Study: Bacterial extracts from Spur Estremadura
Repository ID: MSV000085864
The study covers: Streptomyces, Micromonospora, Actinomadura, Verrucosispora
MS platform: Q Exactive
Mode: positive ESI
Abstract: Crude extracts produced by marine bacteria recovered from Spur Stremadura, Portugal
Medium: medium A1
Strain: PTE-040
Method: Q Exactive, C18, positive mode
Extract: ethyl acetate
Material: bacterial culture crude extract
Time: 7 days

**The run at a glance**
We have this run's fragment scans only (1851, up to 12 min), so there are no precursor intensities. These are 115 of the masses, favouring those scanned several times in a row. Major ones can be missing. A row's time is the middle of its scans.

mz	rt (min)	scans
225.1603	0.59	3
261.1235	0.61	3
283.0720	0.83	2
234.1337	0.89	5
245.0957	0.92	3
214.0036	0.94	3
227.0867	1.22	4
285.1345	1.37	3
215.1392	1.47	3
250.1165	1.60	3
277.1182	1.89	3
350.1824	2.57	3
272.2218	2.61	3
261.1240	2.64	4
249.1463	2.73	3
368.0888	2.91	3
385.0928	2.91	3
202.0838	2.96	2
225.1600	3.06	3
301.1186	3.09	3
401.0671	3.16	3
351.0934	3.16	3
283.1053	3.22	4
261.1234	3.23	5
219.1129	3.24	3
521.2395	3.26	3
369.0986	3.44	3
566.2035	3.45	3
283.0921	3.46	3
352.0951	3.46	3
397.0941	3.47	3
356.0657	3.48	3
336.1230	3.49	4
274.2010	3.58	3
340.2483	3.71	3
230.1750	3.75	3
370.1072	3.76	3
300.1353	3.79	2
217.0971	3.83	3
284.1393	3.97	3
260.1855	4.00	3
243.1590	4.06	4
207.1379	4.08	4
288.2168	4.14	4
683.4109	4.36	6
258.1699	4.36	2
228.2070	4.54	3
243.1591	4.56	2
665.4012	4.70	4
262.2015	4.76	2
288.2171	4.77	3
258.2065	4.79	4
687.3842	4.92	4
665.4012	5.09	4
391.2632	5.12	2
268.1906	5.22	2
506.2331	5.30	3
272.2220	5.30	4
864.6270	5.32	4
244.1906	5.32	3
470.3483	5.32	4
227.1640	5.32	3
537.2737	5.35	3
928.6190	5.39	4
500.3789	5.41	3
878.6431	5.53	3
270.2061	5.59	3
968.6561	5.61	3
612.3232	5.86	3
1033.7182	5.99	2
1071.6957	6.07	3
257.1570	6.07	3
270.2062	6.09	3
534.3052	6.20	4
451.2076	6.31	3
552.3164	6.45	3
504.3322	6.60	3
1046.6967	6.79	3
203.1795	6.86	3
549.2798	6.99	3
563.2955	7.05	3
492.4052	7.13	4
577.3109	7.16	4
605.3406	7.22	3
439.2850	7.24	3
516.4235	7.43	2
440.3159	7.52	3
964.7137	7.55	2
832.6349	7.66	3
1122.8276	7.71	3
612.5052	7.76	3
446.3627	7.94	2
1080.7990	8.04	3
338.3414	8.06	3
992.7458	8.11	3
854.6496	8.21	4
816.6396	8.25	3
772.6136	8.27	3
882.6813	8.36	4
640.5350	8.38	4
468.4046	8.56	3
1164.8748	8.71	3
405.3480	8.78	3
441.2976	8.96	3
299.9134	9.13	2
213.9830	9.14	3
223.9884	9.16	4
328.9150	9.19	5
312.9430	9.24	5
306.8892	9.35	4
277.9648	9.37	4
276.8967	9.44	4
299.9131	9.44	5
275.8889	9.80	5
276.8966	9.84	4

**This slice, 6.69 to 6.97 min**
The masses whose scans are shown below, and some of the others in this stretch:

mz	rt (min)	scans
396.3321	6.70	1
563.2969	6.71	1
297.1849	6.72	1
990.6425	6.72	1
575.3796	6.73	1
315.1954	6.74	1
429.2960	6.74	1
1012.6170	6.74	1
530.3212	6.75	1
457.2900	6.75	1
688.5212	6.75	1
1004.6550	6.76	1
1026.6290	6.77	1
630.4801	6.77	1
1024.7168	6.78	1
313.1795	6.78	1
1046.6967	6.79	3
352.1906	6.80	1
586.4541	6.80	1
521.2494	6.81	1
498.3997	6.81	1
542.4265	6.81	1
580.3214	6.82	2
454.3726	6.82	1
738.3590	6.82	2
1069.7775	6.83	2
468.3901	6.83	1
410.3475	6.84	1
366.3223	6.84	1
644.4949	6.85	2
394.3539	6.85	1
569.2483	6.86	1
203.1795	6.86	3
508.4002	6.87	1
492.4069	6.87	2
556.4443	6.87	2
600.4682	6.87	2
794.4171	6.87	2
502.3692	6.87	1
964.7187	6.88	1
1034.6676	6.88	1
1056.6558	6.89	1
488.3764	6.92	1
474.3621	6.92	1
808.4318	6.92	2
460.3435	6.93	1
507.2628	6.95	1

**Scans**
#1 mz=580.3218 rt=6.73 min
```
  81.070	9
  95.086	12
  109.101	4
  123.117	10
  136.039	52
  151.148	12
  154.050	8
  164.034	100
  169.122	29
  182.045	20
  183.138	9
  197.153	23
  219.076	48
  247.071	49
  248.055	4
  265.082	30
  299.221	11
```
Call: Best ion formula, uncertain: C29H46N3O9+. Estimated probability 0.84. Likely class: Benzene and substituted derivatives.
Peak assignments: m/z 81.070 C6H9+; m/z 95.086 C7H11+; m/z 109.101 C8H13+; m/z 123.117 C9H15+; m/z 136.039 C7H6NO2+; m/z 151.148 C11H19+; m/z 154.050 C7H8NO3+; m/z 164.034 C8H6NO3+; m/z 169.122 C10H17O2+; m/z 182.045 C8H8NO4+; m/z 183.138 C11H19O2+; m/z 197.153 C12H21O2+; m/z 219.076 C11H11N2O3+; m/z 247.071 C12H11N2O4+; m/z 248.055 C12H10NO5+; m/z 265.082 C12H13N2O5+; m/z 299.221 C17H31O4+

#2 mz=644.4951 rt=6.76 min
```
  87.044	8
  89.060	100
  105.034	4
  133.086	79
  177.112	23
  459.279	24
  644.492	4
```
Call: Likely formula C32H66O11 ([M+NH4]+, ion C32H70NO11+). Estimated probability 0.90. Likely class: Organooxygen compounds.
Structure candidates for C32H66O11 [M+NH4]+, most likely first: CCCCCCCCCCCCOCCOCCOCCOCCOCCOCCOCCOCCOCCOCCO, p=37%; CC(C)CC(C)CC(CC(C)C)OCCOCCOCCOCCOCCOCCOCCOCCOCCOCCO, p=6%; CCCCCCCCCCC(C)OCCOCCOCCOCCOCCOCCOCCOCCOCCOCCO (in silico), p=4%; none of these, p=53%
Peak assignments: m/z 87.044 C4H7O2+; m/z 89.060 C4H9O2+; m/z 105.034 C7H5O+; m/z 133.086 C6H13O3+; m/z 177.112 C8H17O4+; m/z 459.279 C20H43O11+; m/z 644.492 precursor

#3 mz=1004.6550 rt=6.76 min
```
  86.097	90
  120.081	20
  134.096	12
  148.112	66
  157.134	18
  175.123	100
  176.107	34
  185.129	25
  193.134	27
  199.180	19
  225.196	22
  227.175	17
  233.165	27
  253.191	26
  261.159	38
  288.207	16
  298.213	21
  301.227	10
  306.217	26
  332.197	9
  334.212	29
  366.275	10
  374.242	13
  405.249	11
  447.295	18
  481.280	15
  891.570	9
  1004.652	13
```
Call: Fragments with one fitting formula: 157.134 C8H17N2O+, 148.112 C10H14N+, 134.096 C9H12N+, 120.081 C8H10N+, 86.097 C5H12N+. Possible markers: 120.081 (phenylalanine immonium), 86.097 (leucine or isoleucine immonium).

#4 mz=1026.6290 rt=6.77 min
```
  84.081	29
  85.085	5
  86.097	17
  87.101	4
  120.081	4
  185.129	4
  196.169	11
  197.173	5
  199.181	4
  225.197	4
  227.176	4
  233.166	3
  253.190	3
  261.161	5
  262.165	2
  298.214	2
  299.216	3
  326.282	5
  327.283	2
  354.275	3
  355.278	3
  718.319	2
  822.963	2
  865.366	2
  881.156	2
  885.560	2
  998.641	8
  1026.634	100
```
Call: Fragments with one fitting formula: 120.081 C8H10N+, 86.097 C5H12N+, 84.081 C5H10N+. Possible markers: 86.097 (leucine or isoleucine immonium), 84.081 (lysine or pipecolate immonium).

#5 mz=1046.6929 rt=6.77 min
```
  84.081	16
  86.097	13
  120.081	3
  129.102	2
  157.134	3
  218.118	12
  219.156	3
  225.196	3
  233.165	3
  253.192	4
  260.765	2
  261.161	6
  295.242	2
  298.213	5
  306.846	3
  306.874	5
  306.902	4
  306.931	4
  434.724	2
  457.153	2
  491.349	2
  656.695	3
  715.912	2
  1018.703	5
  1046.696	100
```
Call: Fragments with one fitting formula: 129.102 C6H13N2O+, 120.081 C8H10N+, 86.097 C5H12N+, 84.081 C5H10N+. Possible markers: 120.081 (phenylalanine immonium), 86.097 (leucine or isoleucine immonium), 84.081 (lysine or pipecolate immonium).

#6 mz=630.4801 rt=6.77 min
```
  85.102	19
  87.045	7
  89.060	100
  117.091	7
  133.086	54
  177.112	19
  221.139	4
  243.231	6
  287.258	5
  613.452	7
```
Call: Tentatively CCCCCCCCCCCOCCOCCOCCOCCOCCOCCOCCOCCOCCOCCO or a related isomer (C31H64O11, [M+NH4]+). Estimated probability 0.58. Likely class: Organooxygen compounds.
Peak assignments: m/z 85.102 C6H13+; m/z 87.045 C4H7O2+; m/z 89.060 C4H9O2+; m/z 117.091 C6H13O2+; m/z 133.086 C6H13O3+; m/z 177.112 C8H17O4+; m/z 221.139 C10H21O5+; m/z 243.231 C15H31O2+; m/z 287.258 C17H35O3+; m/z 613.452 C31H65O11+ loss of NH3

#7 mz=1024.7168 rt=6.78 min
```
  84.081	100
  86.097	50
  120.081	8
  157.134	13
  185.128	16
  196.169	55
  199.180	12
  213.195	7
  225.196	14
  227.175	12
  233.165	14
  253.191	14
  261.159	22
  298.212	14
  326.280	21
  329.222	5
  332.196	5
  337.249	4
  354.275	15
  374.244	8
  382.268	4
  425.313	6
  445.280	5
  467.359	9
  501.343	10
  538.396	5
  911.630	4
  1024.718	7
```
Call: Fragments with one fitting formula: 157.134 C8H17N2O+, 120.081 C8H10N+, 86.097 C5H12N+, 84.081 C5H10N+. Possible markers: 86.097 (leucine or isoleucine immonium), 84.081 (lysine or pipecolate immonium).

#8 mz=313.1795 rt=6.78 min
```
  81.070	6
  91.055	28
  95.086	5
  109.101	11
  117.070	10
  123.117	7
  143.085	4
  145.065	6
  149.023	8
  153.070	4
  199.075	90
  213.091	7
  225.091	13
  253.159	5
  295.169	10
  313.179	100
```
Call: Composition C20H25O3+; not identified further. Estimated probability 1.00.
Peak assignments: m/z 81.070 C6H9+; m/z 91.055 C7H7+; m/z 95.086 C7H11+; m/z 109.101 C8H13+; m/z 117.070 C9H9+; m/z 123.117 C9H15+; m/z 143.085 C11H11+; m/z 145.065 C10H9O+; m/z 149.023 C8H5O3+; m/z 153.070 C12H9+; m/z 199.075 C13H11O2+; m/z 213.091 C14H13O2+; m/z 225.091 C15H13O2+ loss of C5H12O; m/z 253.159 C18H21O+ loss of C2H4O2; m/z 295.169 C20H23O2+ loss of H2O; m/z 313.179 precursor

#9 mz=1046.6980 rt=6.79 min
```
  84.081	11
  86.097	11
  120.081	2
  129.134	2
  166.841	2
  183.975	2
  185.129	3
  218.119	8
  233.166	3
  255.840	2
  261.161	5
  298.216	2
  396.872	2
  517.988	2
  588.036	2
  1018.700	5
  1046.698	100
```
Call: Fragments with one fitting formula: 120.081 C8H10N+, 86.097 C5H12N+. Possible markers: 120.081 (phenylalanine immonium), 86.097 (leucine or isoleucine immonium).

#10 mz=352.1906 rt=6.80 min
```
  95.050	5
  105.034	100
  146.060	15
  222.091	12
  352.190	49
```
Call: Composition C22H26NO3+; not identified further. Estimated probability 1.00.
Peak assignments: m/z 95.050 C6H7O+; m/z 105.034 C7H5O+; m/z 146.060 C9H8NO+; m/z 222.091 C15H12NO+; m/z 352.190 precursor

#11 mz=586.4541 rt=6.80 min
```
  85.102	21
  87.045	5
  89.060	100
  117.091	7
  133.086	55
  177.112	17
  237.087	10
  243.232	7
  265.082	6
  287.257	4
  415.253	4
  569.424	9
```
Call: Tentatively CCCCCCCCCCCOCCOCCOCCOCCOCCOCCOCCOCCOCCO or a related isomer (C29H60O10, [M+NH4]+). Estimated probability 0.59. Likely class: Organooxygen compounds.
Peak assignments: m/z 85.102 C6H13+; m/z 87.045 C4H7O2+; m/z 89.060 C4H9O2+; m/z 117.091 C6H13O2+; m/z 133.086 C6H13O3+; m/z 177.112 C8H17O4+; m/z 243.232 C15H31O2+; m/z 287.257 C17H35O3+; m/z 415.253 C18H39O10+; m/z 569.424 C29H61O10+ loss of NH3

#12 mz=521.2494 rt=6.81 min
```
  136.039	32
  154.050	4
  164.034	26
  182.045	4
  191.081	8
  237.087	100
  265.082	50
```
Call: Antimycin A3, C26H36N2O9, [M+H]+, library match (level 2). SMILES CCCCC1C(=O)OC(C)C(NC(=O)c2cccc(NC=O)c2O)C(=O)OC(C)C1OC(=O)CC(C)C. Compound class: Benzene and substituted derivatives.
Peak assignments: m/z 136.039 C7H6NO2+ (*c1cccc(NC=O)c1O); m/z 154.050 C7H8NO3+; m/z 164.034 C8H6NO3+ (*C(=O)c1cccc(NC=O)c1O); m/z 182.045 C8H8NO4+; m/z 191.081 C10H11N2O2+; m/z 237.087 C11H13N2O4+; m/z 265.082 C12H13N2O5+

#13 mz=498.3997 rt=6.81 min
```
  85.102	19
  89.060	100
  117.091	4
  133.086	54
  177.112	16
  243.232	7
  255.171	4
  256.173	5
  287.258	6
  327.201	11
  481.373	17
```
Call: Tentatively CCCCCCCCCCCOCCOCCOCCOCCOCCOCCOCCO or a related isomer (C25H52O8, [M+NH4]+). Estimated probability 0.55. Likely class: Organooxygen compounds.
Peak assignments: m/z 85.102 C6H13+; m/z 89.060 C4H9O2+; m/z 117.091 C6H13O2+; m/z 133.086 C6H13O3+; m/z 177.112 C8H17O4+; m/z 243.232 C15H31O2+; m/z 327.201 C14H31O8+; m/z 481.373 C25H53O8+ loss of NH3

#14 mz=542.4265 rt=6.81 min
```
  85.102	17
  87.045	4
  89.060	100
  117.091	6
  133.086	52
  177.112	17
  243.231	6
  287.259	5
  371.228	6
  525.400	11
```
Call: Level 3: related to the [M+NH4]+ ion of Polidocanol, CCCCCCCCCCCCOCCOCCOCCOCCOCCOCCOCCOCCOCCO, with -C3H6O (-58.0419 Da). Formula C27H56O9, [M+NH4]+. The formula is firmer than the structure.
Peak assignments: m/z 85.102 C6H13+; m/z 87.045 C4H7O2+; m/z 89.060 C4H9O2+; m/z 117.091 C6H13O2+; m/z 133.086 C6H13O3+; m/z 177.112 C8H17O4+; m/z 243.231 C15H31O2+; m/z 371.228 C16H35O9+; m/z 525.400 C27H57O9+ loss of NH3

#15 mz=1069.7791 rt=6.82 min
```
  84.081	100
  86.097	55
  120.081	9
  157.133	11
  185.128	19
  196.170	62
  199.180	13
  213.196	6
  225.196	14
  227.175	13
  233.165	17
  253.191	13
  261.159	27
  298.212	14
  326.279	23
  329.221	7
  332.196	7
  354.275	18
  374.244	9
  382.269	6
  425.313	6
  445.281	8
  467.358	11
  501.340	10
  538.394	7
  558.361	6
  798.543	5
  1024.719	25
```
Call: Precursor loses C2H7N to 1024.719. Fragments with one fitting formula: 157.133 C8H17N2O+, 120.081 C8H10N+, 86.097 C5H12N+, 84.081 C5H10N+. Possible markers: 86.097 (leucine or isoleucine immonium), 84.081 (lysine or pipecolate immonium).

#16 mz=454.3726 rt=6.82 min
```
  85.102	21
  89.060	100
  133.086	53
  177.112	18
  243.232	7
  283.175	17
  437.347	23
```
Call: Tentatively CCCCCCCCCCCOCCOCCOCCOCCOCCOCCO or a related isomer (C23H48O7, [M+NH4]+). Estimated probability 0.66. Likely class: Organooxygen compounds.
Peak assignments: m/z 85.102 C6H13+; m/z 89.060 C4H9O2+; m/z 133.086 C6H13O3+; m/z 177.112 C8H17O4+; m/z 243.232 C15H31O2+; m/z 283.175 C12H27O7+; m/z 437.347 C23H49O7+ loss of NH3

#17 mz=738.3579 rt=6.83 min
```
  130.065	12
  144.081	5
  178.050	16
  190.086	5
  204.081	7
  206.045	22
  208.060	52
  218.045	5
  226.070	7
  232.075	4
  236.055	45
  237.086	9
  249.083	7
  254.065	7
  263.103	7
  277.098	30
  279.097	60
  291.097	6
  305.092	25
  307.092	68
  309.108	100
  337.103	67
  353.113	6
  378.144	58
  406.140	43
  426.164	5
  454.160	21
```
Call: Fragments with one fitting formula: 144.081 C10H10N+, 130.065 C9H8N+.

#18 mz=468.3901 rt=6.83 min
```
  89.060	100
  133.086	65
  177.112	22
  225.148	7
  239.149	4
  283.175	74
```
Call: Likely formula C24H50O7 ([M+NH4]+, ion C24H54NO7+). Estimated probability 0.84. Likely class: Organooxygen compounds.
Structure candidates for C24H50O7 [M+NH4]+, most likely first: Hexaethylene glycol monododecyl ether, CCCCCCCCCCCCOCCOCCOCCOCCOCCOCCO, p=38%; CCCCCCCCCCC(C)OCCOCCOCCOCCOCCOCCO (in silico), p=5%; none of these, p=57%
Peak assignments: m/z 225.148 C13H21O3+; m/z 239.149 C10H23O6+; m/z 283.175 C12H27O7+

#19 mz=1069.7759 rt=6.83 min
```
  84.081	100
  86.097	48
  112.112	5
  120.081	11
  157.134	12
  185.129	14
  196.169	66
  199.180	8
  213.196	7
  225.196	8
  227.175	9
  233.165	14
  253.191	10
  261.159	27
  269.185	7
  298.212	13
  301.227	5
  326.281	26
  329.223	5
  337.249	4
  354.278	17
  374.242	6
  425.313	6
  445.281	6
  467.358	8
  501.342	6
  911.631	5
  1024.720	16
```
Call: Precursor loses C2H7N to 1024.720. Fragments with one fitting formula: 157.134 C8H17N2O+, 120.081 C8H10N+, 86.097 C5H12N+, 84.081 C5H10N+. Possible markers: 86.097 (leucine or isoleucine immonium), 84.081 (lysine or pipecolate immonium).

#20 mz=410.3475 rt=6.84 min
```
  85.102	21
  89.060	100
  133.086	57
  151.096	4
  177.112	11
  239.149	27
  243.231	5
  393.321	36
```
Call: Tentatively 2-[2-[2-[2-(2-undecoxyethoxy)ethoxy]ethoxy]ethoxy]ethanol, CCCCCCCCCCCOCCOCCOCCOCCOCCO or a related isomer (C21H44O6, [M+NH4]+). Estimated probability 0.66. Likely class: Organooxygen compounds.
Peak assignments: m/z 85.102 C6H13+; m/z 151.096 C6H15O4+; m/z 239.149 C10H23O6+; m/z 393.321 C21H45O6+ loss of NH3

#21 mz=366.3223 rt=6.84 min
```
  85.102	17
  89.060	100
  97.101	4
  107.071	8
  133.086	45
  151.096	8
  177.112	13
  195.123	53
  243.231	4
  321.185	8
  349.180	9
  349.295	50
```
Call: Likely formula C19H40O5 ([M+NH4]+, ion C19H44NO5+). Estimated probability 0.97. Likely class: Organooxygen compounds.
Structure candidates for C19H40O5 [M+NH4]+, most likely first: 2-[2-[2-(2-undecoxyethoxy)ethoxy]ethoxy]ethanol, CCCCCCCCCCCOCCOCCOCCOCCO, p=49%; none of these, p=51%
Peak assignments: m/z 85.102 C6H13+; m/z 97.101 C7H13+; m/z 107.071 C4H11O3+; m/z 151.096 C6H15O4+; m/z 195.123 C8H19O5+; m/z 349.295 C19H41O5+ loss of NH3

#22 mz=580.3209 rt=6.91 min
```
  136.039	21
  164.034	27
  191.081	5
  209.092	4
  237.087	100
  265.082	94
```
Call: Likely formula C29H42N2O9 ([M+NH4]+, ion C29H46N3O9+). Estimated probability 0.99. Likely class: Benzene and substituted derivatives.
Structure candidates for C29H42N2O9 [M+NH4]+, most likely first: Antimycin A15, CCCCCCC1C(=O)OC(C)C(NC(=O)c2cccc(NC=O)c2O)C(=O)OC(C)C1OC(=O)CCC(C)C, p=6%; CCCCCCC1C(=O)OC(C)C(NC(=O)c2cccc(NC=O)c2O)C(=O)OC(C)C1OC(=O)CCCCC, p=4%; none of these, p=90%
Peak assignments: m/z 136.039 C7H6NO2+; m/z 164.034 C8H6NO3+; m/z 191.081 C10H11N2O2+; m/z 209.092 C10H13N2O3+; m/z 237.087 C11H13N2O4+; m/z 265.082 C12H13N2O5+

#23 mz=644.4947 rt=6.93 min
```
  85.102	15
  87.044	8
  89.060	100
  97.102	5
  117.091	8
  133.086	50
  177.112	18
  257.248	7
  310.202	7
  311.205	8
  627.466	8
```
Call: Tentatively CCCCCCCCCCCCOCCOCCOCCOCCOCCOCCOCCOCCOCCOCCO or a related isomer (C32H66O11, [M+NH4]+). Estimated probability 0.66. Likely class: Organooxygen compounds.
Peak assignments: m/z 85.102 C6H13+; m/z 87.044 C4H7O2+; m/z 89.060 C4H9O2+; m/z 97.102 C7H13+; m/z 117.091 C6H13O2+; m/z 133.086 C6H13O3+; m/z 177.112 C8H17O4+; m/z 257.248 C16H33O2+; m/z 310.202 C17H28NO4+; m/z 627.466 C32H67O11+ loss of NH3

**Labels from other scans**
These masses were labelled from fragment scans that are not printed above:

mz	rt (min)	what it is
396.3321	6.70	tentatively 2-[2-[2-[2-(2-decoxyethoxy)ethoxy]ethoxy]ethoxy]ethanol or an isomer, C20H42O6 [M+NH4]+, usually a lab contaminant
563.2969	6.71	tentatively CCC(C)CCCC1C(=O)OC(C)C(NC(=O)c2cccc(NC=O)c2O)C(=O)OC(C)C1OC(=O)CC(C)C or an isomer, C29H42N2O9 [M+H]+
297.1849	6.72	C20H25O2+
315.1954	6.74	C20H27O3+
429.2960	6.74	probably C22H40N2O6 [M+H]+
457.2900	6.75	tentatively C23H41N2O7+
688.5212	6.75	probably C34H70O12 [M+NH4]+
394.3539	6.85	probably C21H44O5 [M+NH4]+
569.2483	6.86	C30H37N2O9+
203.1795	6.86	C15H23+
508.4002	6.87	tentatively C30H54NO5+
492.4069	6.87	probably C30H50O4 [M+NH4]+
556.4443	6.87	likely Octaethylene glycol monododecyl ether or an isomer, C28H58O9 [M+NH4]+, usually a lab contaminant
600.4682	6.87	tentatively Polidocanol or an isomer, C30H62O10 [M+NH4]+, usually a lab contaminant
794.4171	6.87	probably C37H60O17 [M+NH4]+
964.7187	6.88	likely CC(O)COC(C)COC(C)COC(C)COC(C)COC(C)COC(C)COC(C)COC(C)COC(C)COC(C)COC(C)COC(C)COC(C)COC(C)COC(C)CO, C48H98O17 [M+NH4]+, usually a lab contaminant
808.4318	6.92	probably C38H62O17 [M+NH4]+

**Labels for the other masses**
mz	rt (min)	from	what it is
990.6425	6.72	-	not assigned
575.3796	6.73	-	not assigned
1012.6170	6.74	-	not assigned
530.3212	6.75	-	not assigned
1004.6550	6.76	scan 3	not assigned
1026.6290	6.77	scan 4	not assigned
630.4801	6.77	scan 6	tentatively CCCCCCCCCCCOCCOCCOCCOCCOCCOCCOCCOCCOCCOCCO or an isomer, C31H64O11 [M+NH4]+, usually a lab contaminant
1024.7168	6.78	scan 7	not assigned
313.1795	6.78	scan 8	C20H25O3+
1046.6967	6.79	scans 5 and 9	not assigned
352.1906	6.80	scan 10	C22H26NO3+
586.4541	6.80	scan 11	tentatively CCCCCCCCCCCOCCOCCOCCOCCOCCOCCOCCOCCOCCO or an isomer, C29H60O10 [M+NH4]+, usually a lab contaminant
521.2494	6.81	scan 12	putatively Antimycin A3, C26H36N2O9 [M+H]+
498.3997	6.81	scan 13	tentatively CCCCCCCCCCCOCCOCCOCCOCCOCCOCCOCCO or an isomer, C25H52O8 [M+NH4]+, usually a lab contaminant
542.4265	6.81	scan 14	probably C27H56O9 [M+NH4]+, in a PEG-type series, so probably a contaminant
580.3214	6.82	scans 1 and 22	probably C29H42N2O9 [M+NH4]+
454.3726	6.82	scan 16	tentatively CCCCCCCCCCCOCCOCCOCCOCCOCCOCCO or an isomer, C23H48O7 [M+NH4]+, usually a lab contaminant
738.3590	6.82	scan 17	not assigned
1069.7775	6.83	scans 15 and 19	not assigned
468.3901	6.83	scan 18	probably C24H50O7 [M+NH4]+
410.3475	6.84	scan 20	tentatively 2-[2-[2-[2-(2-undecoxyethoxy)ethoxy]ethoxy]ethoxy]ethanol or an isomer, C21H44O6 [M+NH4]+, usually a lab contaminant
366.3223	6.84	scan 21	probably C19H40O5 [M+NH4]+, in a PEG-type series, so probably a contaminant
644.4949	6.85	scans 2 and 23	tentatively CCCCCCCCCCCCOCCOCCOCCOCCOCCOCCOCCOCCOCCOCCO or an isomer, C32H66O11 [M+NH4]+, usually a lab contaminant
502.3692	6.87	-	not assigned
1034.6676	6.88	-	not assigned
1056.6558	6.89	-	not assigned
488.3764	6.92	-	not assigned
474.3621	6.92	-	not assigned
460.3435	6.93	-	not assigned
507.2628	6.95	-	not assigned